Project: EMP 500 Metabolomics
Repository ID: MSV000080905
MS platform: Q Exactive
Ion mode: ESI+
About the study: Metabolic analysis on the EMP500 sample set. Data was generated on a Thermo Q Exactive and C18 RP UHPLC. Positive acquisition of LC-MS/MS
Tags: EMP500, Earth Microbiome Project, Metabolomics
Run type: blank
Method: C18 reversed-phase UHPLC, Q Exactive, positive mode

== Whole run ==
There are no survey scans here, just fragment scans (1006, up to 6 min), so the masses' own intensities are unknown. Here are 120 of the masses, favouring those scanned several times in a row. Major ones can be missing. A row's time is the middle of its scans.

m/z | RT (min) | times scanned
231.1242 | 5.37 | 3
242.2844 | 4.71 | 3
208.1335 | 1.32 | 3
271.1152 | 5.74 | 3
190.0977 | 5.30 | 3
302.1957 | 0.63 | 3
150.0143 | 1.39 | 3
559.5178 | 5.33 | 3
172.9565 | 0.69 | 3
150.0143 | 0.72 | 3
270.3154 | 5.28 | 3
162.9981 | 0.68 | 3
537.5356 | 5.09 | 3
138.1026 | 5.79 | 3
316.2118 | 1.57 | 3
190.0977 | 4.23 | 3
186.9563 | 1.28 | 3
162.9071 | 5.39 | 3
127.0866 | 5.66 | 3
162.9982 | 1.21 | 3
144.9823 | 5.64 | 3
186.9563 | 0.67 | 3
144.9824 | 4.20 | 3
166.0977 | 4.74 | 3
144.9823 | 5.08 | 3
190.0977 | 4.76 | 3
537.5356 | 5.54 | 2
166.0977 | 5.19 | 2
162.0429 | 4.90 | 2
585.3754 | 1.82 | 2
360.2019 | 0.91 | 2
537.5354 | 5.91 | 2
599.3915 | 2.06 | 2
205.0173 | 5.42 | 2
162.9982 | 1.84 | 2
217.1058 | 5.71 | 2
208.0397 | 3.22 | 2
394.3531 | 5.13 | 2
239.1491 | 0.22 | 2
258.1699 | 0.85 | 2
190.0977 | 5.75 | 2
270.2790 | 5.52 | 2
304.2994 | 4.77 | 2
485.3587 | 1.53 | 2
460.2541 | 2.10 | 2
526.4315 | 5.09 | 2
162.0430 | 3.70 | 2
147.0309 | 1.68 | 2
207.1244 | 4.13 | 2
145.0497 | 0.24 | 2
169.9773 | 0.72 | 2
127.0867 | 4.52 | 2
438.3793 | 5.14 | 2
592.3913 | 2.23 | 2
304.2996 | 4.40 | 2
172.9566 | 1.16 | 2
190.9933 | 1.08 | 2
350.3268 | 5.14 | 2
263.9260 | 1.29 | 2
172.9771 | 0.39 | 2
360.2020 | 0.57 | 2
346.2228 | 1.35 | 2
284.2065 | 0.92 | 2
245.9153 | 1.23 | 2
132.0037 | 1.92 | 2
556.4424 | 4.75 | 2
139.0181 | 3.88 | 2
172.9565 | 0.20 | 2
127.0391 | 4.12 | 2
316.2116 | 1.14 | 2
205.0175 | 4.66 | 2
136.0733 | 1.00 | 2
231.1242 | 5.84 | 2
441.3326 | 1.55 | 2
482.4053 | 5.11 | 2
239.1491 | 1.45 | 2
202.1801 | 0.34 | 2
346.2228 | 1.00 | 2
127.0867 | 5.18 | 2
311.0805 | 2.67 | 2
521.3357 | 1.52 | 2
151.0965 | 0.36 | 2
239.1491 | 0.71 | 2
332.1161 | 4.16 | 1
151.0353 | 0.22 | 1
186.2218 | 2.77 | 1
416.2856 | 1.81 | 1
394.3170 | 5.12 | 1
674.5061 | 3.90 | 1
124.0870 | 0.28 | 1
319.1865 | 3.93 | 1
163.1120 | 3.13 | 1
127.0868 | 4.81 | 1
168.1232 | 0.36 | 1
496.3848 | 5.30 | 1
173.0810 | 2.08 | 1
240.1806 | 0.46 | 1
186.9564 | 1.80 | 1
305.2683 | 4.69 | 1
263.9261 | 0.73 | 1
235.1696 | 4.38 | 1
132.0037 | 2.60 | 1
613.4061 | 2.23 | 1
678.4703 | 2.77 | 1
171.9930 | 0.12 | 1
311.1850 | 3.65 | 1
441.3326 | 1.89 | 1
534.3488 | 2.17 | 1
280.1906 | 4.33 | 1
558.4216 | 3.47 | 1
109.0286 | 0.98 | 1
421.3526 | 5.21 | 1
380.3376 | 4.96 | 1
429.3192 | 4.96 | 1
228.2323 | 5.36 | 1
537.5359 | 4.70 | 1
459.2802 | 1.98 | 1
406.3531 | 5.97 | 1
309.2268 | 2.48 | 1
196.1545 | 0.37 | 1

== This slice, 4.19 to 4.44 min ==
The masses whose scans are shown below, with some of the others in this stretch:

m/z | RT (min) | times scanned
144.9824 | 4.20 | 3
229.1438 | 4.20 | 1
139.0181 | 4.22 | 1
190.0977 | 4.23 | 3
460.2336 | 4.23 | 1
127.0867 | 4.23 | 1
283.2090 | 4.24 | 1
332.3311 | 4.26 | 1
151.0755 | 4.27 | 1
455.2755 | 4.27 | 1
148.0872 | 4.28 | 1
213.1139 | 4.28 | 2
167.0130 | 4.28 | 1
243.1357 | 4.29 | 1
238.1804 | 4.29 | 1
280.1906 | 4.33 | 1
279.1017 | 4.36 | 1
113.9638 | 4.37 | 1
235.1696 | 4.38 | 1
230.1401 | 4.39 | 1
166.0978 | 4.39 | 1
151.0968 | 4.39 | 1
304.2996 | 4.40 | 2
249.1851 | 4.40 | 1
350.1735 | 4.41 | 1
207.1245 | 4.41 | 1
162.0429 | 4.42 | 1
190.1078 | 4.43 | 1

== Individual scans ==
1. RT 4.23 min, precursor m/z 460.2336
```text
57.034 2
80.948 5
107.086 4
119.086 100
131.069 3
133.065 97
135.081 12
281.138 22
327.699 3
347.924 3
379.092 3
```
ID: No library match. Formula candidates: C25H34NO7+, score 0.78. Under C25H34NO7+: assigned ions: 281.138 C15H21O5+, 135.081 C9H11O+, 133.065 C9H9O+, 119.086 C9H11+, 107.086 C8H11+.

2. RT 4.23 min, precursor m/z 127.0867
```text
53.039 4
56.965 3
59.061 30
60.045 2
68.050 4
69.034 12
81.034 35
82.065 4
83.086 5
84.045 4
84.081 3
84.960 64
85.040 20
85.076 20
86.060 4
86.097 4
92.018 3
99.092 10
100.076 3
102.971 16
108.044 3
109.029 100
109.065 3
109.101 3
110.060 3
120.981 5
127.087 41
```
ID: C6H11N2O+; most likely C6H10N2O as [M+H]+. No structure assigned.

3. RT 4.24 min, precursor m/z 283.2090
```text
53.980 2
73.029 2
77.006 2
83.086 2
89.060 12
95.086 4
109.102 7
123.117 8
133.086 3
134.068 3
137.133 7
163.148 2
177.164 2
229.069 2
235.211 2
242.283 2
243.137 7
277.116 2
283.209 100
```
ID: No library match. No confident formula. By mass alone: 163.148 C12H19+, 137.133 C10H17+, 123.117 C9H15+, 109.102 C8H13+, 95.086 C7H11+, 83.086 C6H11+, 73.029 C3H5O2+.

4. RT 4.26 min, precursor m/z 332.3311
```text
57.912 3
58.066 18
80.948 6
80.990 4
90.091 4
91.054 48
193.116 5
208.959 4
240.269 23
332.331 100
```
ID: [M]+ of C23H42N; probably Benzyl-dimethyl-tetradecylammonium, CCCCCCCCCCCCCC[N+](C)(C)Cc1ccccc1 or a near isomer. Class: Benzene and substituted derivatives.
Peaks: m/z 58.066 C3H8N+; m/z 91.054 C7H7+; m/z 240.269 C16H34N+ (loss of C7H8); m/z 332.331 C23H42N+ (precursor)

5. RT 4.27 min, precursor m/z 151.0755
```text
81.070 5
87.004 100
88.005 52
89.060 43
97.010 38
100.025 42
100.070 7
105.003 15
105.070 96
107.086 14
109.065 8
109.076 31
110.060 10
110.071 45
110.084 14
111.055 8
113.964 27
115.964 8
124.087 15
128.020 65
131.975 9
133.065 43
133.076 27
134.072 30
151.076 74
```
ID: C9H11O2+; most likely C9H10O2 as [M+H]+. No structure assigned.

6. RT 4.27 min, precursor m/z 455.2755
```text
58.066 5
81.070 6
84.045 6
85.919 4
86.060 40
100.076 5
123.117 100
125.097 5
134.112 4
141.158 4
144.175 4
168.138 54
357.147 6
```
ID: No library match. Formula candidates: C23H39N2O7+, score 0.60. Under C23H39N2O7+: fragments: 168.138 C10H18NO+, 125.097 C8H13O+, 123.117 C9H15+, 100.076 C5H10NO+, 86.060 C4H8NO+, 84.045 C4H6NO+, 81.070 C6H9+, 58.066 C3H8N+.

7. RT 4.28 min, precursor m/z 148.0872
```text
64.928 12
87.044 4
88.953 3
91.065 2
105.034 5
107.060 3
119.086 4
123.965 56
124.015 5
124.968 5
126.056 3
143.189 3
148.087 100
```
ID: Tentative composition C8H10N3+. This spectrum alone may not be enough to confirm it.

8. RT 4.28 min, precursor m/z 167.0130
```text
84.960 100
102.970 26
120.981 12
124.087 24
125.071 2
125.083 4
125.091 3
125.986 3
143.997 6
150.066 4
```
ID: Probably not a sample metabolite as such: calcium adduct ion, CaC5H7N2O2+.

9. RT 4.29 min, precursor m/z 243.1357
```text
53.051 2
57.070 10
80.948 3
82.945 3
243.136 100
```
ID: Tentative composition C14H20NaO2+.
Possible structures for C14H20O2 [M+Na]+ (probability): heptyl benzoate, CCCCCCCOC(=O)c1ccccc1 0.10; not listed 0.90
Peaks: m/z 57.070 C4H9+; m/z 243.136 C14H20NaO2+ (precursor)

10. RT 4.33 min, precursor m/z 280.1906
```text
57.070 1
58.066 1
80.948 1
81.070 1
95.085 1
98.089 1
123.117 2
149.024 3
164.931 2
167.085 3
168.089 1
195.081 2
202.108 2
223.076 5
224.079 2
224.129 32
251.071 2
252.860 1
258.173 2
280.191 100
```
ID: The ion is C16H26NO3+. This scan alone may not settle the call.
Peaks: m/z 58.066 C3H8N+; m/z 81.070 C6H9+; m/z 123.117 C9H15+; m/z 149.024 C8H5O3+; m/z 167.085 C13H11+; m/z 224.129 C12H18NO3+ (loss of C4H8); m/z 280.191 C16H26NO3+ (precursor)

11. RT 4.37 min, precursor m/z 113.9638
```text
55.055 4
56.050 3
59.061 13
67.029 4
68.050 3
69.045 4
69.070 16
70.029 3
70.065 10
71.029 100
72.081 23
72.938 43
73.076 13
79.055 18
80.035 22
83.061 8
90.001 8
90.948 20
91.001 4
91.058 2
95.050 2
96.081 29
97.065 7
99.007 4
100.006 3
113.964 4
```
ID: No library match. No confident formula.

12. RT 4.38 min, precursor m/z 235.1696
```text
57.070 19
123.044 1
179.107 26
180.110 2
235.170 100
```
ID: [M+H]+ of C15H22O2, probably 3,5-Ditert-butyl-4-hydroxybenzaldehyde, CC(C)(C)c1cc(C=O)cc(C(C)(C)C)c1O.
Possible structures for C15H22O2 [M+H]+ (probability): 3,5-Ditert-butyl-4-hydroxybenzaldehyde, CC(C)(C)c1cc(C=O)cc(C(C)(C)C)c1O 0.88; 3,5-Di-tert-butylsalicylaldehyde, CC(C)(C)c1cc(C=O)c(O)c(C(C)(C)C)c1 0.06; not listed 0.06
Peaks: m/z 57.070 C4H9+ from *C(C)(C)C; m/z 123.044 C7H7O2+; m/z 179.107 C11H15O2+ from *c1cc(C=O)cc(C(C)(C)C)c1O; m/z 235.170 C15H23O2+ (precursor)

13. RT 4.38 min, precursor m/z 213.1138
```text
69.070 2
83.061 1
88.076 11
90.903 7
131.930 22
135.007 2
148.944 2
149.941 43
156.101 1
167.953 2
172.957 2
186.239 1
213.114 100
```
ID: Likely inorganic or metal-containing ion.

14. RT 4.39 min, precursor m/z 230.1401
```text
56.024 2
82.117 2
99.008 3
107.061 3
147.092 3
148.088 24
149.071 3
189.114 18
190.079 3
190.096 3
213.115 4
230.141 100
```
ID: Tentative composition C12H16N5+.
Peaks: m/z 107.061 C6H7N2+; m/z 147.092 C9H11N2+ (loss of C3H5N3); m/z 148.088 C8H10N3+ (loss of C4H6N2); m/z 149.071 C6H7N5+•; m/z 189.114 C10H13N4+ (loss of C2H3N); m/z 230.141 C12H16N5+ (precursor)

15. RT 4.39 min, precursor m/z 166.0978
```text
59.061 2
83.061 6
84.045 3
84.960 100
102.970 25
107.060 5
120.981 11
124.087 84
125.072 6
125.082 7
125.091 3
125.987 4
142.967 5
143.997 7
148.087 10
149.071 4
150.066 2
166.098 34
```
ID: Tentative composition C8H12N3O+. Some main peaks are unassigned, so the spectrum may be mixed.

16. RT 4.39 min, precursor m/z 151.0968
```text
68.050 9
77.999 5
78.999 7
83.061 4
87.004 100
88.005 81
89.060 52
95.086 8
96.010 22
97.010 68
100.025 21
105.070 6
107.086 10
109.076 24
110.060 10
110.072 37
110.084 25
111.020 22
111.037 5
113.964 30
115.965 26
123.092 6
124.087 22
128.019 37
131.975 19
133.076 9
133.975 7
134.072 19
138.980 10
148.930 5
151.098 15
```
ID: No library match. No confident formula. Neutral losses: NH3 to 134.072, HCN to 124.087. By mass alone: 134.072 C7H8N3+, 124.087 C6H10N3+, 123.092 C7H11N2+, 110.072 C5H8N3+, 109.076 C6H9N2+, 89.060 C4H9O2+, 68.050 C4H6N+.

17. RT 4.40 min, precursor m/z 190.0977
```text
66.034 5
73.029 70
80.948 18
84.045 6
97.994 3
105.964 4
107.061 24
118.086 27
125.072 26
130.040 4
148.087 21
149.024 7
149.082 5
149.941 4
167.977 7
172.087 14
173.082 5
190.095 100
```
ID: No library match. No confident formula. Neutral losses: H2O to 172.087, C2H2O to 148.087. By mass alone: 172.087 C10H10N3+, 149.082 C7H9N4+, 148.087 C8H10N3+, 130.040 C7H4N3+, 125.072 C6H9N2O+, 107.061 C6H7N2+, 84.045 C4H6NO+, 66.034 C4H4N+.

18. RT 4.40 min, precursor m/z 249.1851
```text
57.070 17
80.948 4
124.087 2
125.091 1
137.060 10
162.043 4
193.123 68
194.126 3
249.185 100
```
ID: [M+H]+ of C16H24O2, probably 3',5'-Bis(tert-butyl)-4'-hydroxyacetophenone, CC(=O)c1cc(C(C)(C)C)c(O)c(C(C)(C)C)c1.
Possible structures for C16H24O2 [M+H]+ (probability): 3',5'-Bis(tert-butyl)-4'-hydroxyacetophenone, CC(=O)c1cc(C(C)(C)C)c(O)c(C(C)(C)C)c1 0.75; 1-(3,5-ditert-butyl-2-hydroxyphenyl)ethanone, CC(=O)c1cc(C(C)(C)C)cc(C(C)(C)C)c1O 0.03; 7-tert-butyl-2,2,8-trimethyl-3,4-dihydrochromen-6-ol, Cc1c2c(cc(O)c1C(C)(C)C)CCC(C)(C)O2 0.03; not listed 0.19
Peaks: m/z 57.070 C4H9+ from *C(C)(C)C; m/z 137.060 C8H9O2+; m/z 193.123 C12H17O2+ from *c1cc(C(C)=O)cc(C(C)(C)C)c1O; m/z 249.185 C16H25O2+ (precursor)

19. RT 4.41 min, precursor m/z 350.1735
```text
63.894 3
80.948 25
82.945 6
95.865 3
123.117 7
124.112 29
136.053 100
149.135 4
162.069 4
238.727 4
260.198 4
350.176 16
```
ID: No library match. No confident formula. By mass alone: 124.112 C8H14N+, 123.117 C9H15+.

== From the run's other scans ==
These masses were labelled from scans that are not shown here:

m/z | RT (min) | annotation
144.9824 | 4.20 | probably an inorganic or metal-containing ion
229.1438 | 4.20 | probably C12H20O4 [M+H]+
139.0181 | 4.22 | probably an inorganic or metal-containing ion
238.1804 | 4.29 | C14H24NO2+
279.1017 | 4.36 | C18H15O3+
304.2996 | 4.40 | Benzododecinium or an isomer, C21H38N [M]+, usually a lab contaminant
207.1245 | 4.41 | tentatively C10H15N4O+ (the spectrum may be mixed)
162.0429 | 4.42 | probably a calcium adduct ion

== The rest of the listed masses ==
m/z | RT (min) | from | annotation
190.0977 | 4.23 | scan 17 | not assigned
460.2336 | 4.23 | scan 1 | not assigned
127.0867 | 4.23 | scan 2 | probably C6H10N2O [M+H]+
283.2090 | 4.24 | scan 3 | not assigned
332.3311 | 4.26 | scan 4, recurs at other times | likely Benzyl-dimethyl-tetradecylammonium or an isomer, C23H42N [M]+, usually a lab contaminant (perhaps background, or a peak's tail)
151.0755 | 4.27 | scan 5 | probably C9H10O2 [M+H]+
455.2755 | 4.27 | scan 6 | not assigned
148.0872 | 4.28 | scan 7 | tentatively C8H10N3+
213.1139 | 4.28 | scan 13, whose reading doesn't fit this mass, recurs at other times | not assigned (perhaps background, or a peak's tail)
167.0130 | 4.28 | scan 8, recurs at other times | probably a calcium adduct ion (perhaps background, or a peak's tail)
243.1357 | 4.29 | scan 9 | tentatively C14H20NaO2+
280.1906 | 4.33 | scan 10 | probably C16H26NO3+
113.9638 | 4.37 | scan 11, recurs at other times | not assigned (perhaps background, or a peak's tail)
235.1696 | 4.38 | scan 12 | likely 3,5-Ditert-butyl-4-hydroxybenzaldehyde, C15H22O2 [M+H]+, usually a lab contaminant
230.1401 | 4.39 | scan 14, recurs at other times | tentatively C12H16N5+ (perhaps background, or a peak's tail)
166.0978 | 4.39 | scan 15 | tentatively C8H12N3O+ (the spectrum may be mixed)
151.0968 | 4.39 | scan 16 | not assigned
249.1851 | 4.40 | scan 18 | likely 3',5'-Bis(tert-butyl)-4'-hydroxyacetophenone, C16H24O2 [M+H]+, usually a lab contaminant
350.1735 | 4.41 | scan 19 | not assigned
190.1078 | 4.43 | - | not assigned